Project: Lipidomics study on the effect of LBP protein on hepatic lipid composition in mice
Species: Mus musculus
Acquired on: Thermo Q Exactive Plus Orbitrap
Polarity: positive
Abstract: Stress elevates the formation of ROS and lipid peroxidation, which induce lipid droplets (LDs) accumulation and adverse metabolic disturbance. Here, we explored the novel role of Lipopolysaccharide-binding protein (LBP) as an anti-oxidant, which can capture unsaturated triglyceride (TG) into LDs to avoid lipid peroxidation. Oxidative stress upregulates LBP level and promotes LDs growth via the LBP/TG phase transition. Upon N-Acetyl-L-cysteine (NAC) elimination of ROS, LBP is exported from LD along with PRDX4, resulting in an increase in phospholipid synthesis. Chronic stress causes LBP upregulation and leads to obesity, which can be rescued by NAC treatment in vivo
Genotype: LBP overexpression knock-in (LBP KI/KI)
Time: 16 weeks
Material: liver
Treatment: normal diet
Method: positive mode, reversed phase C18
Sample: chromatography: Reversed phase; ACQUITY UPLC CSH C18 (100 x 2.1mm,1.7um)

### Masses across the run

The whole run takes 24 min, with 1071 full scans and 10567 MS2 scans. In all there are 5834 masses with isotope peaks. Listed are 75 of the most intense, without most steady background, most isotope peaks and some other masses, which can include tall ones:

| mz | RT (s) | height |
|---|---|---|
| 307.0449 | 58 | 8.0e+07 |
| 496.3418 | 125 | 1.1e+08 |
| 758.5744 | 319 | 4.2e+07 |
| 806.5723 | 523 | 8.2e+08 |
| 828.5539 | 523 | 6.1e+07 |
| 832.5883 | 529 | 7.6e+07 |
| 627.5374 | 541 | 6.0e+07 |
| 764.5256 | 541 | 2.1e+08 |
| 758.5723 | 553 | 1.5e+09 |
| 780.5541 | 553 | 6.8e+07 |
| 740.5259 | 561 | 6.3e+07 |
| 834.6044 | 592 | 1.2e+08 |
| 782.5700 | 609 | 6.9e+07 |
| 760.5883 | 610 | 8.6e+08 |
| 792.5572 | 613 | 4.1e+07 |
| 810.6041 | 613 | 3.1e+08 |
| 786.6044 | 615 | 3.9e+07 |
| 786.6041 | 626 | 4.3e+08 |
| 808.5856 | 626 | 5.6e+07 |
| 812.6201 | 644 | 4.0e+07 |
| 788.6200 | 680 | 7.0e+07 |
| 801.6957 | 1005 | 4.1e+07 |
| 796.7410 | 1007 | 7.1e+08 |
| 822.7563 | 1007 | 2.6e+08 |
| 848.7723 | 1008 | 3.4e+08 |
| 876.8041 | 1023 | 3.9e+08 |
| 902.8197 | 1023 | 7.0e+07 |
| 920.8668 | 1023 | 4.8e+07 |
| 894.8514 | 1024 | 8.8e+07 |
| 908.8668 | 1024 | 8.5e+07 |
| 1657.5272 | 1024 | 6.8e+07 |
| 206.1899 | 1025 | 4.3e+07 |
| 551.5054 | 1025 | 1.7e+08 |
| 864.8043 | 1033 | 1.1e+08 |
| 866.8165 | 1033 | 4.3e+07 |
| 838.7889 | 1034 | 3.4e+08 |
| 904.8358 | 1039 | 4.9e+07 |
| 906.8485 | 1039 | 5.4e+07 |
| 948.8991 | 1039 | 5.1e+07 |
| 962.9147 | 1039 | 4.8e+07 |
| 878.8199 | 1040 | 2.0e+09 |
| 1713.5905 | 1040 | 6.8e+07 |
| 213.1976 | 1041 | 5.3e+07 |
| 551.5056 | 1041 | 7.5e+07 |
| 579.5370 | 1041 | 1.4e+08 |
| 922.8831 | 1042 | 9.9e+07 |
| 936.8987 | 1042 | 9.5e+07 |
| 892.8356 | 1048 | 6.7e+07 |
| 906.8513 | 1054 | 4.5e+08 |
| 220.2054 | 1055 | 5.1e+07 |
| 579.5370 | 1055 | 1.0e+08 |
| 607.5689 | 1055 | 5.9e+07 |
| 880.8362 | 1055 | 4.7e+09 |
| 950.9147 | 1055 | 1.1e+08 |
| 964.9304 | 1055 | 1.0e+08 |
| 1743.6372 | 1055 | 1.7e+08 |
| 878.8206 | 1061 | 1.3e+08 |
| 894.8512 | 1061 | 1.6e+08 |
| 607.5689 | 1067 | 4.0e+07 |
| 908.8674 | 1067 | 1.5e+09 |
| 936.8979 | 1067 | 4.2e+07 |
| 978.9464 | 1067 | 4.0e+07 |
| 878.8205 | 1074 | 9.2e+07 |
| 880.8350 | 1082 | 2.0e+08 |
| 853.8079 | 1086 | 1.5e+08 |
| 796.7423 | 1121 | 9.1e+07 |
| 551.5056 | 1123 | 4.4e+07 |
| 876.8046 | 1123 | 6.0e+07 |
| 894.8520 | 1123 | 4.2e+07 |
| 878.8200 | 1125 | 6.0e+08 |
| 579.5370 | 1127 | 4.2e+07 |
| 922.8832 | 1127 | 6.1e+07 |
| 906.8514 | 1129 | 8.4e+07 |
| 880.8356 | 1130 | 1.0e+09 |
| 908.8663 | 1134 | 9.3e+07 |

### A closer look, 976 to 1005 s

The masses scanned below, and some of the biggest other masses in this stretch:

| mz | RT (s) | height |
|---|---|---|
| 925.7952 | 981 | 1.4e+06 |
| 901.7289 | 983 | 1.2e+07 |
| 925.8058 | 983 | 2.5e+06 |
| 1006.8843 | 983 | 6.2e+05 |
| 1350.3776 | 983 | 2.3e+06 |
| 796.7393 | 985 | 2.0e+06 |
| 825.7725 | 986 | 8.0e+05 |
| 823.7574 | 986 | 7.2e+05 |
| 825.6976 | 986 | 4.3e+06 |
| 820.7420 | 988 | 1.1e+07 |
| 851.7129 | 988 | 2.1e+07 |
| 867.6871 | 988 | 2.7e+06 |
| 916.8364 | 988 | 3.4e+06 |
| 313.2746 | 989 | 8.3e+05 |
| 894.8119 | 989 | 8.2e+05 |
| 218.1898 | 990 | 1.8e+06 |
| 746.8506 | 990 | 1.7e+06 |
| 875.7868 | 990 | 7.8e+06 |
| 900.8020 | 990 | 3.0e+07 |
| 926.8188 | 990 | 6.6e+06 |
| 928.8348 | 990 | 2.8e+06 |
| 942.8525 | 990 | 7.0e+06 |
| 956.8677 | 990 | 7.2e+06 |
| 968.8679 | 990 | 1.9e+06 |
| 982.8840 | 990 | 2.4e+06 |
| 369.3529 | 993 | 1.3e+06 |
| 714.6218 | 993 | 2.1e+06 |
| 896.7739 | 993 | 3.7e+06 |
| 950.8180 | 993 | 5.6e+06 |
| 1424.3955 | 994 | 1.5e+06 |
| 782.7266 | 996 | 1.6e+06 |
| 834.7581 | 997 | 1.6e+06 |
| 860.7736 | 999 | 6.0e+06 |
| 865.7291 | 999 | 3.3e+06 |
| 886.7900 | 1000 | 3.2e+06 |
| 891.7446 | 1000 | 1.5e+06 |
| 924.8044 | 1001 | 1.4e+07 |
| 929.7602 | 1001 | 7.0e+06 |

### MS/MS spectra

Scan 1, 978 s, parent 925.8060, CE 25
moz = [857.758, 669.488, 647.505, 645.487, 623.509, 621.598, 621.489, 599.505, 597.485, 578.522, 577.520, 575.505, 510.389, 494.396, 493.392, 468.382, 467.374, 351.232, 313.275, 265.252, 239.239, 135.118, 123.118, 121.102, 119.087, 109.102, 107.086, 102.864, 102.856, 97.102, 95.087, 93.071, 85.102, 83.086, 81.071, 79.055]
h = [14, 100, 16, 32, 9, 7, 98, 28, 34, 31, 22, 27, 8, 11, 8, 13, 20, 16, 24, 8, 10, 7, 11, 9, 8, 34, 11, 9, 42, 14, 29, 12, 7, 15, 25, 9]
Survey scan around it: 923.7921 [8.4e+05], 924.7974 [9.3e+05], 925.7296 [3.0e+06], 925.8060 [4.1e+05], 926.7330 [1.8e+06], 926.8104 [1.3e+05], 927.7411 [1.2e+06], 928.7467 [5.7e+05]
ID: Ion formula probably C59H106NO6+. What was isolated is the M+1 isotope of that ion. The spectrum may be mixed.

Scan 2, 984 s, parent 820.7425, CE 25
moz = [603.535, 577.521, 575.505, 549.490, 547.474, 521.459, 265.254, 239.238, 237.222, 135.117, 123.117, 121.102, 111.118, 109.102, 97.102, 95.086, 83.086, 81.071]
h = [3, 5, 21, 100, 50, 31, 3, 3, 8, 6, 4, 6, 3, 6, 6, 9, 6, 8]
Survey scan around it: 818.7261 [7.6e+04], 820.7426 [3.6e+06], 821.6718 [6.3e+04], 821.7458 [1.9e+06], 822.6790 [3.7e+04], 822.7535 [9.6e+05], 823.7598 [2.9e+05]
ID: triacylglycerol; TG 48:2; C51H94O6; [M+NH4]+. Sum composition; the individual chains are not resolved.
Peak assignments:
  81.071 C6H9+
  83.086 C6H11+
  95.086 C7H11+
  97.102 C7H13+
  109.102 C8H13+
  121.102 C9H13+
  123.117 C9H15+
  135.117 C10H15+

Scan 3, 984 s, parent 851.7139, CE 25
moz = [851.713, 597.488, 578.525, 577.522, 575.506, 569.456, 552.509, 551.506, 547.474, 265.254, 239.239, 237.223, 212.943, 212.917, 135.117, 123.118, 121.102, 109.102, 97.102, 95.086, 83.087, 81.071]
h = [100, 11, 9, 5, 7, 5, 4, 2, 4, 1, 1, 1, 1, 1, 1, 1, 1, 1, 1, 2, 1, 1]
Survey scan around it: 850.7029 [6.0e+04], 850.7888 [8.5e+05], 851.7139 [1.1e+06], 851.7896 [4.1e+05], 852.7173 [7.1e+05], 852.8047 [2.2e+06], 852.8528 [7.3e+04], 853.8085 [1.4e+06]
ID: Ion formula probably C53H96NaO6+.
Peak assignments:
  81.071 C6H9+
  83.087 C6H11+
  95.086 C7H11+
  97.102 C7H13+
  109.102 C8H13+
  121.102 C9H13+
  123.118 C9H15+
  135.117 C10H15+
  237.223 C16H29O+
  239.239 C16H31O+
  265.254 C18H33O+
  547.474 C33H64NaO4+
  551.506 C33H68NaO4+
  597.488 C37H66NaO4+
  851.713 precursor

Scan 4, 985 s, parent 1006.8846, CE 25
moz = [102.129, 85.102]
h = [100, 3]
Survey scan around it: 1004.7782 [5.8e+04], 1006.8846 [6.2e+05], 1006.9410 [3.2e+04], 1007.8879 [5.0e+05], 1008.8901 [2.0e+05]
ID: Ion formula probably C65H116NO6+. (p = 0.79)

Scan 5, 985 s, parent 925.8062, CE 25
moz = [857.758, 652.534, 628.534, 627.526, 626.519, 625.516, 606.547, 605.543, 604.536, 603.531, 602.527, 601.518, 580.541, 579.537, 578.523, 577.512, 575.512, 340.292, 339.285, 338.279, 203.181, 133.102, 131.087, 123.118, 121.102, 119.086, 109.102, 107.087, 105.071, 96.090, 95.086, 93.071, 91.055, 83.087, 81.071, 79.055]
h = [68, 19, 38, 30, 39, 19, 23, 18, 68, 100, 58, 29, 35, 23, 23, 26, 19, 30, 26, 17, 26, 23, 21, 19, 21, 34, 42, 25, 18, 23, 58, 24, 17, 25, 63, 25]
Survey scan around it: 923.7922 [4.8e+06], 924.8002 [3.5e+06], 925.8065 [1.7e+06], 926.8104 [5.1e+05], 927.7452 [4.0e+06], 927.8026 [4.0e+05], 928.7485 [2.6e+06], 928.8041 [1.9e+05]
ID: Composition C59H106NO6+; not identified further. What was isolated is the M+1 isotope of that ion. (p = 0.98)

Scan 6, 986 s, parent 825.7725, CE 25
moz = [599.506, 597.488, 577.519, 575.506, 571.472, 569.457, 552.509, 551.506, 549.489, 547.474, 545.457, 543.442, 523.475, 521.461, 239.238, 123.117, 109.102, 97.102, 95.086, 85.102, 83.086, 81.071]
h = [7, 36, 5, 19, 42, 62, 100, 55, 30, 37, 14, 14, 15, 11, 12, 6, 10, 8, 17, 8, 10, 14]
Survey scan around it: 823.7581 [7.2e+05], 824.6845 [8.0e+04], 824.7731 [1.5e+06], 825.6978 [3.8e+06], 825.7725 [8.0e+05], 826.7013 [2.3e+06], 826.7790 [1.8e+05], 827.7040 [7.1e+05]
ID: Small ions: 123.117 C9H15+, 109.102 C8H13+, 97.102 C7H13+, 95.086 C7H11+, 85.102 C6H13+, 83.086 C6H11+, 81.071 C6H9+. The spectrum may be mixed.

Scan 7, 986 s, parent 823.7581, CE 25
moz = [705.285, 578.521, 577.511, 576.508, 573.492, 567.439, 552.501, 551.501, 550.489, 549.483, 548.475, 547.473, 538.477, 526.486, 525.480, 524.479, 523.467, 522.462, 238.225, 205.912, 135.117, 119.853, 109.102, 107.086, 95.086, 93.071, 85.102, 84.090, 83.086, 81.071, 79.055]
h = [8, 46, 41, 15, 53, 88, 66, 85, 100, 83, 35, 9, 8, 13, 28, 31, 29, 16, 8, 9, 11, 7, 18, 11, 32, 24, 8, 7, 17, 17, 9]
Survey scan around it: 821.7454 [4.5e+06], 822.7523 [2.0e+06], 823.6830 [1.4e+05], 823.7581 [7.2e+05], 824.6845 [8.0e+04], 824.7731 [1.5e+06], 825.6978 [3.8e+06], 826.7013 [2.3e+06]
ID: Small ions: 135.117 C10H15+, 109.102 C8H13+, 107.086 C8H11+, 95.086 C7H11+, 93.071 C7H9+, 85.102 C6H13+, 83.086 C6H11+, 81.071 C6H9+, 79.055 C6H7+.

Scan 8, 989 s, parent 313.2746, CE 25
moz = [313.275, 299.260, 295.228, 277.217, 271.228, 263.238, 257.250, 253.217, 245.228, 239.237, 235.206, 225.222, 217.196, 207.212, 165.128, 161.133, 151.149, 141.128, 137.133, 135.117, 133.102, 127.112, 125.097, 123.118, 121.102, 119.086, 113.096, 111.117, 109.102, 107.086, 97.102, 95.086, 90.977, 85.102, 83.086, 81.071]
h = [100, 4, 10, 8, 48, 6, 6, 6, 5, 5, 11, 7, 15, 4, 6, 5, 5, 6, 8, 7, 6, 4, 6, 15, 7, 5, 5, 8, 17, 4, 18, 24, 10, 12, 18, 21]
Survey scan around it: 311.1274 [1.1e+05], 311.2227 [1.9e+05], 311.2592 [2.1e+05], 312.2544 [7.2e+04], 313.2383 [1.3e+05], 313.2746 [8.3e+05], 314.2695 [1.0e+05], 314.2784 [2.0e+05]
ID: Composition C19H37O3+; not identified further. Possibly formed in the source. (p = 0.99).
Peak assignments:
  81.071 C6H9+
  83.086 C6H11+
  85.102 C6H13+
  95.086 C7H11+
  97.102 C7H13+
  107.086 C8H11+
  109.102 C8H13+
  111.117 C8H15+
  113.096 C7H13O+
  119.086 C9H11+
  121.102 C9H13+
  123.118 C9H15+
  125.097 C8H13O+
  127.112 C8H15O+
  133.102 C10H13+
  135.117 C10H15+
  137.133 C10H17+
  141.128 C9H17O+
  151.149 C11H19+
  161.133 C12H17+
  165.128 C11H17O+
  207.212 C15H27+
  225.222 C15H29O+
  245.228 C18H29+
  257.250 C16H33O2+
  299.260 C18H35O3+
  313.275 precursor

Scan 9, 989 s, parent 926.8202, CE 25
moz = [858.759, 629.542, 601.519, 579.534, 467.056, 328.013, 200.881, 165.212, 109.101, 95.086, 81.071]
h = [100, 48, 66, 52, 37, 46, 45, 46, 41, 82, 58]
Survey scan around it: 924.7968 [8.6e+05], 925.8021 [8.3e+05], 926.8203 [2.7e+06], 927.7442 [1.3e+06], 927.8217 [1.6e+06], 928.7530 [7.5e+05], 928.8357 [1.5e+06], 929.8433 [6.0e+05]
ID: Composition C59H108NO6+; not identified further.

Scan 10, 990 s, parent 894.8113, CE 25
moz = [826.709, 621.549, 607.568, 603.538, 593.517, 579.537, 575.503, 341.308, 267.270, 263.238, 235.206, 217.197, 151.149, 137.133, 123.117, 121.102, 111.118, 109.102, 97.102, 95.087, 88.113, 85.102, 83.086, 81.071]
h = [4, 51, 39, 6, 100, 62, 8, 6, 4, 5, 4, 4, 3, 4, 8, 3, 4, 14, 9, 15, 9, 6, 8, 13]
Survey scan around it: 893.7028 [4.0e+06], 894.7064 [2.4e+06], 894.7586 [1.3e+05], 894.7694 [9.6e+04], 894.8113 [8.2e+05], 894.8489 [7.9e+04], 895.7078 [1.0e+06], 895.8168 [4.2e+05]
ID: Ion formula probably C55H108NO7+. The spectrum may be mixed.
Peak assignments:
  81.071 C6H9+
  83.086 C6H11+
  85.102 C6H13+
  95.087 C7H11+
  97.102 C7H13+
  109.102 C8H13+
  111.118 C8H15+
  123.117 C9H15+
  263.238 C18H31O+
  341.308 C21H41O3+
  593.517 C37H69O5+
  621.549 C39H73O5+

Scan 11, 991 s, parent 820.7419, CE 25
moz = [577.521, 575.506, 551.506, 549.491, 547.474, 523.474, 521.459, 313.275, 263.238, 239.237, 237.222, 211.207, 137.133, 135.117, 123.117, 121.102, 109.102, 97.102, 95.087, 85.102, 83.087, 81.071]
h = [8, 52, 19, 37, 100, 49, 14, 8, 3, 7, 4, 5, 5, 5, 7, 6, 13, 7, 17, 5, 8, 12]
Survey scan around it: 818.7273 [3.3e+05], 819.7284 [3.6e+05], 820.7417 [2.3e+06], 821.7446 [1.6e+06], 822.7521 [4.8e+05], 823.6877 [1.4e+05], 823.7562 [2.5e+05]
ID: Lipid: TG 48:2 (C51H94O6, [M+NH4]+).
Peak assignments:
  81.071 C6H9+
  83.087 C6H11+
  85.102 C6H13+
  95.087 C7H11+
  97.102 C7H13+
  109.102 C8H13+
  121.102 C9H13+
  123.117 C9H15+
  135.117 C10H15+
  137.133 C10H17+
  211.207 C14H27O+
  521.459 C33H61O4+
  549.491 C35H65O4+

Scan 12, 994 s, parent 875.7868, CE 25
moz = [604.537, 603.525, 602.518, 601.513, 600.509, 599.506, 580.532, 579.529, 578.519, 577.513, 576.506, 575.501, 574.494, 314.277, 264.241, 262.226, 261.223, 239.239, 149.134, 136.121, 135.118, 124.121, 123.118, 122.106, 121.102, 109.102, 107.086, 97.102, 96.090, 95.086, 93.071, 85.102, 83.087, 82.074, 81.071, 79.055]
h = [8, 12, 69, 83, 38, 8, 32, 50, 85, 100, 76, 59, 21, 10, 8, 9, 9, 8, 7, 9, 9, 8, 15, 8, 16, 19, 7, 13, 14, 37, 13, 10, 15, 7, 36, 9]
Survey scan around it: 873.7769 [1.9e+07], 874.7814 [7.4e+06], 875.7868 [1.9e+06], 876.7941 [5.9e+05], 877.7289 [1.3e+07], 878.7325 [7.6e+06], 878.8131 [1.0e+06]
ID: Ion formula probably C54H103N2O6+. (p = 0.55).
Candidates for C54H99NO6 [M+NH4]+, with the chance of each:
  CCCCCC=CCC=CCCCCCCCC(=O)OC(COC(=O)CCCCCCCC=CCCCCCCCN)COC(=O)CCCCCCCCCCCCCCC (in silico) (7%)
  CCCCCC=CCC=CCCCCCCCC(=O)OCC(COC(=O)CCCCCCCC=CCCCCCCCN)OC(=O)CCCCCCCCCCCCCCC (in silico) (4%)
  other (89%)
Peak assignments:
  79.055 C6H7+
  81.071 C6H9+
  83.087 C6H11+
  85.102 C6H13+
  93.071 C7H9+
  95.086 C7H11+
  97.102 C7H13+
  107.086 C8H11+
  109.102 C8H13+
  121.102 C9H13+
  123.118 C9H15+
  135.118 C10H15+
  149.134 C11H17+
  239.239 C16H31O+
  261.223 C18H29O+
  577.513 C36H67NO4+•
  578.519 C36H68NO4+
  599.506 C34H67N2O6+
  601.513 C38H67NO4+•
  602.518 C38H68NO4+
  604.537 C38H70NO4+

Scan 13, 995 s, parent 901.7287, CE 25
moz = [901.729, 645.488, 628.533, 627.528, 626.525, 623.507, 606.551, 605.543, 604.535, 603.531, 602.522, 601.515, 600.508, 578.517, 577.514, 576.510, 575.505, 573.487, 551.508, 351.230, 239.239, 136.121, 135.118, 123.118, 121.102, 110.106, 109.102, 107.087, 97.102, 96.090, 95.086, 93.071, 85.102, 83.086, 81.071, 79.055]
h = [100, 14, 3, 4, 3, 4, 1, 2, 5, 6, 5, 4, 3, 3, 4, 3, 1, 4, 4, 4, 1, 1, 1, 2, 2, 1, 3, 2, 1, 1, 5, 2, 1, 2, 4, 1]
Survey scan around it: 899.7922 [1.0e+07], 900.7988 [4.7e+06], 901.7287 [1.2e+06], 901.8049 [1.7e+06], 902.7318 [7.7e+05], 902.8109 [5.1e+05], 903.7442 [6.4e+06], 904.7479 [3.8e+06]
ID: Ion formula probably C57H98NaO6+. This scan alone may not settle the call. The spectrum may be mixed.

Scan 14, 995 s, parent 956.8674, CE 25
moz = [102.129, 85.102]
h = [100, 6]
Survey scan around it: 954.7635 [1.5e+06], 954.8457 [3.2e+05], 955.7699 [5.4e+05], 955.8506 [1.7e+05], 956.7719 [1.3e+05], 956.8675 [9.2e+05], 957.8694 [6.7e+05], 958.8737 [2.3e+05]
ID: Ion formula probably C61H114NO6+. (p = 0.88).
Peak assignments:
  85.102 C6H13+

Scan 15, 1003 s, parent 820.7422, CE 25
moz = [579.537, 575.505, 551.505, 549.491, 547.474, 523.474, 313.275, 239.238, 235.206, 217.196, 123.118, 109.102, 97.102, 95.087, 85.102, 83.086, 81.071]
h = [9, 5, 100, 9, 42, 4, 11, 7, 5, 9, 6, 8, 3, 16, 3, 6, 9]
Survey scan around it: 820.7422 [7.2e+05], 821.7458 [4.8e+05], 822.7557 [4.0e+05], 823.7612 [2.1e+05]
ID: Level 3: TG 48:2 | C51H94O6 | [M+NH4]+.
Peak assignments:
  81.071 C6H9+
  83.086 C6H11+
  95.087 C7H11+
  109.102 C8H13+
  123.118 C9H15+
  217.196 C16H25+
  549.491 C35H65O4+

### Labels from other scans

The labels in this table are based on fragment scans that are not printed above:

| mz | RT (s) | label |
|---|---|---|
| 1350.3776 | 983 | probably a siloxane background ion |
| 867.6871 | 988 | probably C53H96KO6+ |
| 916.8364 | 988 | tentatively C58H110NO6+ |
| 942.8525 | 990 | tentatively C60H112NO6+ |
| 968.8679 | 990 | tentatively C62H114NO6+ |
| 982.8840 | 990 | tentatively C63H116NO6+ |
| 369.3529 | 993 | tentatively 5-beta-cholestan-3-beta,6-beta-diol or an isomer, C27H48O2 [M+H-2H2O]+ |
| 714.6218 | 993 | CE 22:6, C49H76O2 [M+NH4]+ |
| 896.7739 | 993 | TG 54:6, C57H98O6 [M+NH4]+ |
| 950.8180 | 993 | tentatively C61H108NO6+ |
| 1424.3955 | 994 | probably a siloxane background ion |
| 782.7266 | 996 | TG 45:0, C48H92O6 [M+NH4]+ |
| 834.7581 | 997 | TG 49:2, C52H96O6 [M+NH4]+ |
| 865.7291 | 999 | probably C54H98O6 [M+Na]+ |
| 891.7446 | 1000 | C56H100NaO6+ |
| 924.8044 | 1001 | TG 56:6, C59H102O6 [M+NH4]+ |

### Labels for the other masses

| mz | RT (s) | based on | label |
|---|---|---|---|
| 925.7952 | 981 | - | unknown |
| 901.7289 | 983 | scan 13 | tentatively C57H98NaO6+ (the spectrum may be mixed) |
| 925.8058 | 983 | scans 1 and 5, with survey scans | probably an isotope peak of 922.7894 |
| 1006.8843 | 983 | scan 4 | tentatively C65H116NO6+ |
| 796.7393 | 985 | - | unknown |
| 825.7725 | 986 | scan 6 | unknown |
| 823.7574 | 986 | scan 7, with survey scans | probably an isotope peak of 820.7420 |
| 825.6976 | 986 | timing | probably [M+Na]+ of the molecule that gives 820.7420 (TG 48:2) |
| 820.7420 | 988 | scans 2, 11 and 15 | TG 48:2, C51H94O6 [M+NH4]+ |
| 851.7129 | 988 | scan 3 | tentatively C53H96NaO6+ |
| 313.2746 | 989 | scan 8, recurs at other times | C19H37O3+ (perhaps background, or a peak's tail) |
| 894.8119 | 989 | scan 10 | tentatively C55H108NO7+ (the spectrum may be mixed) |
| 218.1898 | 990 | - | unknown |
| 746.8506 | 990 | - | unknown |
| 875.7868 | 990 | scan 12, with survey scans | probably an isotope peak of 872.7737, and not the ion that its scan alone suggests |
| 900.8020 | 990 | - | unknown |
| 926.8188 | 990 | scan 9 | probably C59H108NO6+ |
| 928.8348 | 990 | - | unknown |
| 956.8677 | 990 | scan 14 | tentatively C61H114NO6+ |
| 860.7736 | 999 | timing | probably [M+NH4]+ of the molecule that gives 865.7291 (C54H98O6) |
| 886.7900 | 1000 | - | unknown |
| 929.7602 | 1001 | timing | probably [M+Na]+ of the molecule that gives 924.8044 (TG 56:6) |

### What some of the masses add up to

- At 988 s, 2 masses probably come from one molecule, TG 48:2 (C51H94O6): 820.7420 [M+NH4]+ and 825.6976 [M+Na]+.
- At 999 s, 2 masses probably come from one molecule, C54H98O6: 865.7291 [M+Na]+ and 860.7736 [M+NH4]+.
- At 1001 s, 2 masses probably come from one molecule, TG 56:6 (C59H102O6): 924.8044 [M+NH4]+ and 929.7602 [M+Na]+.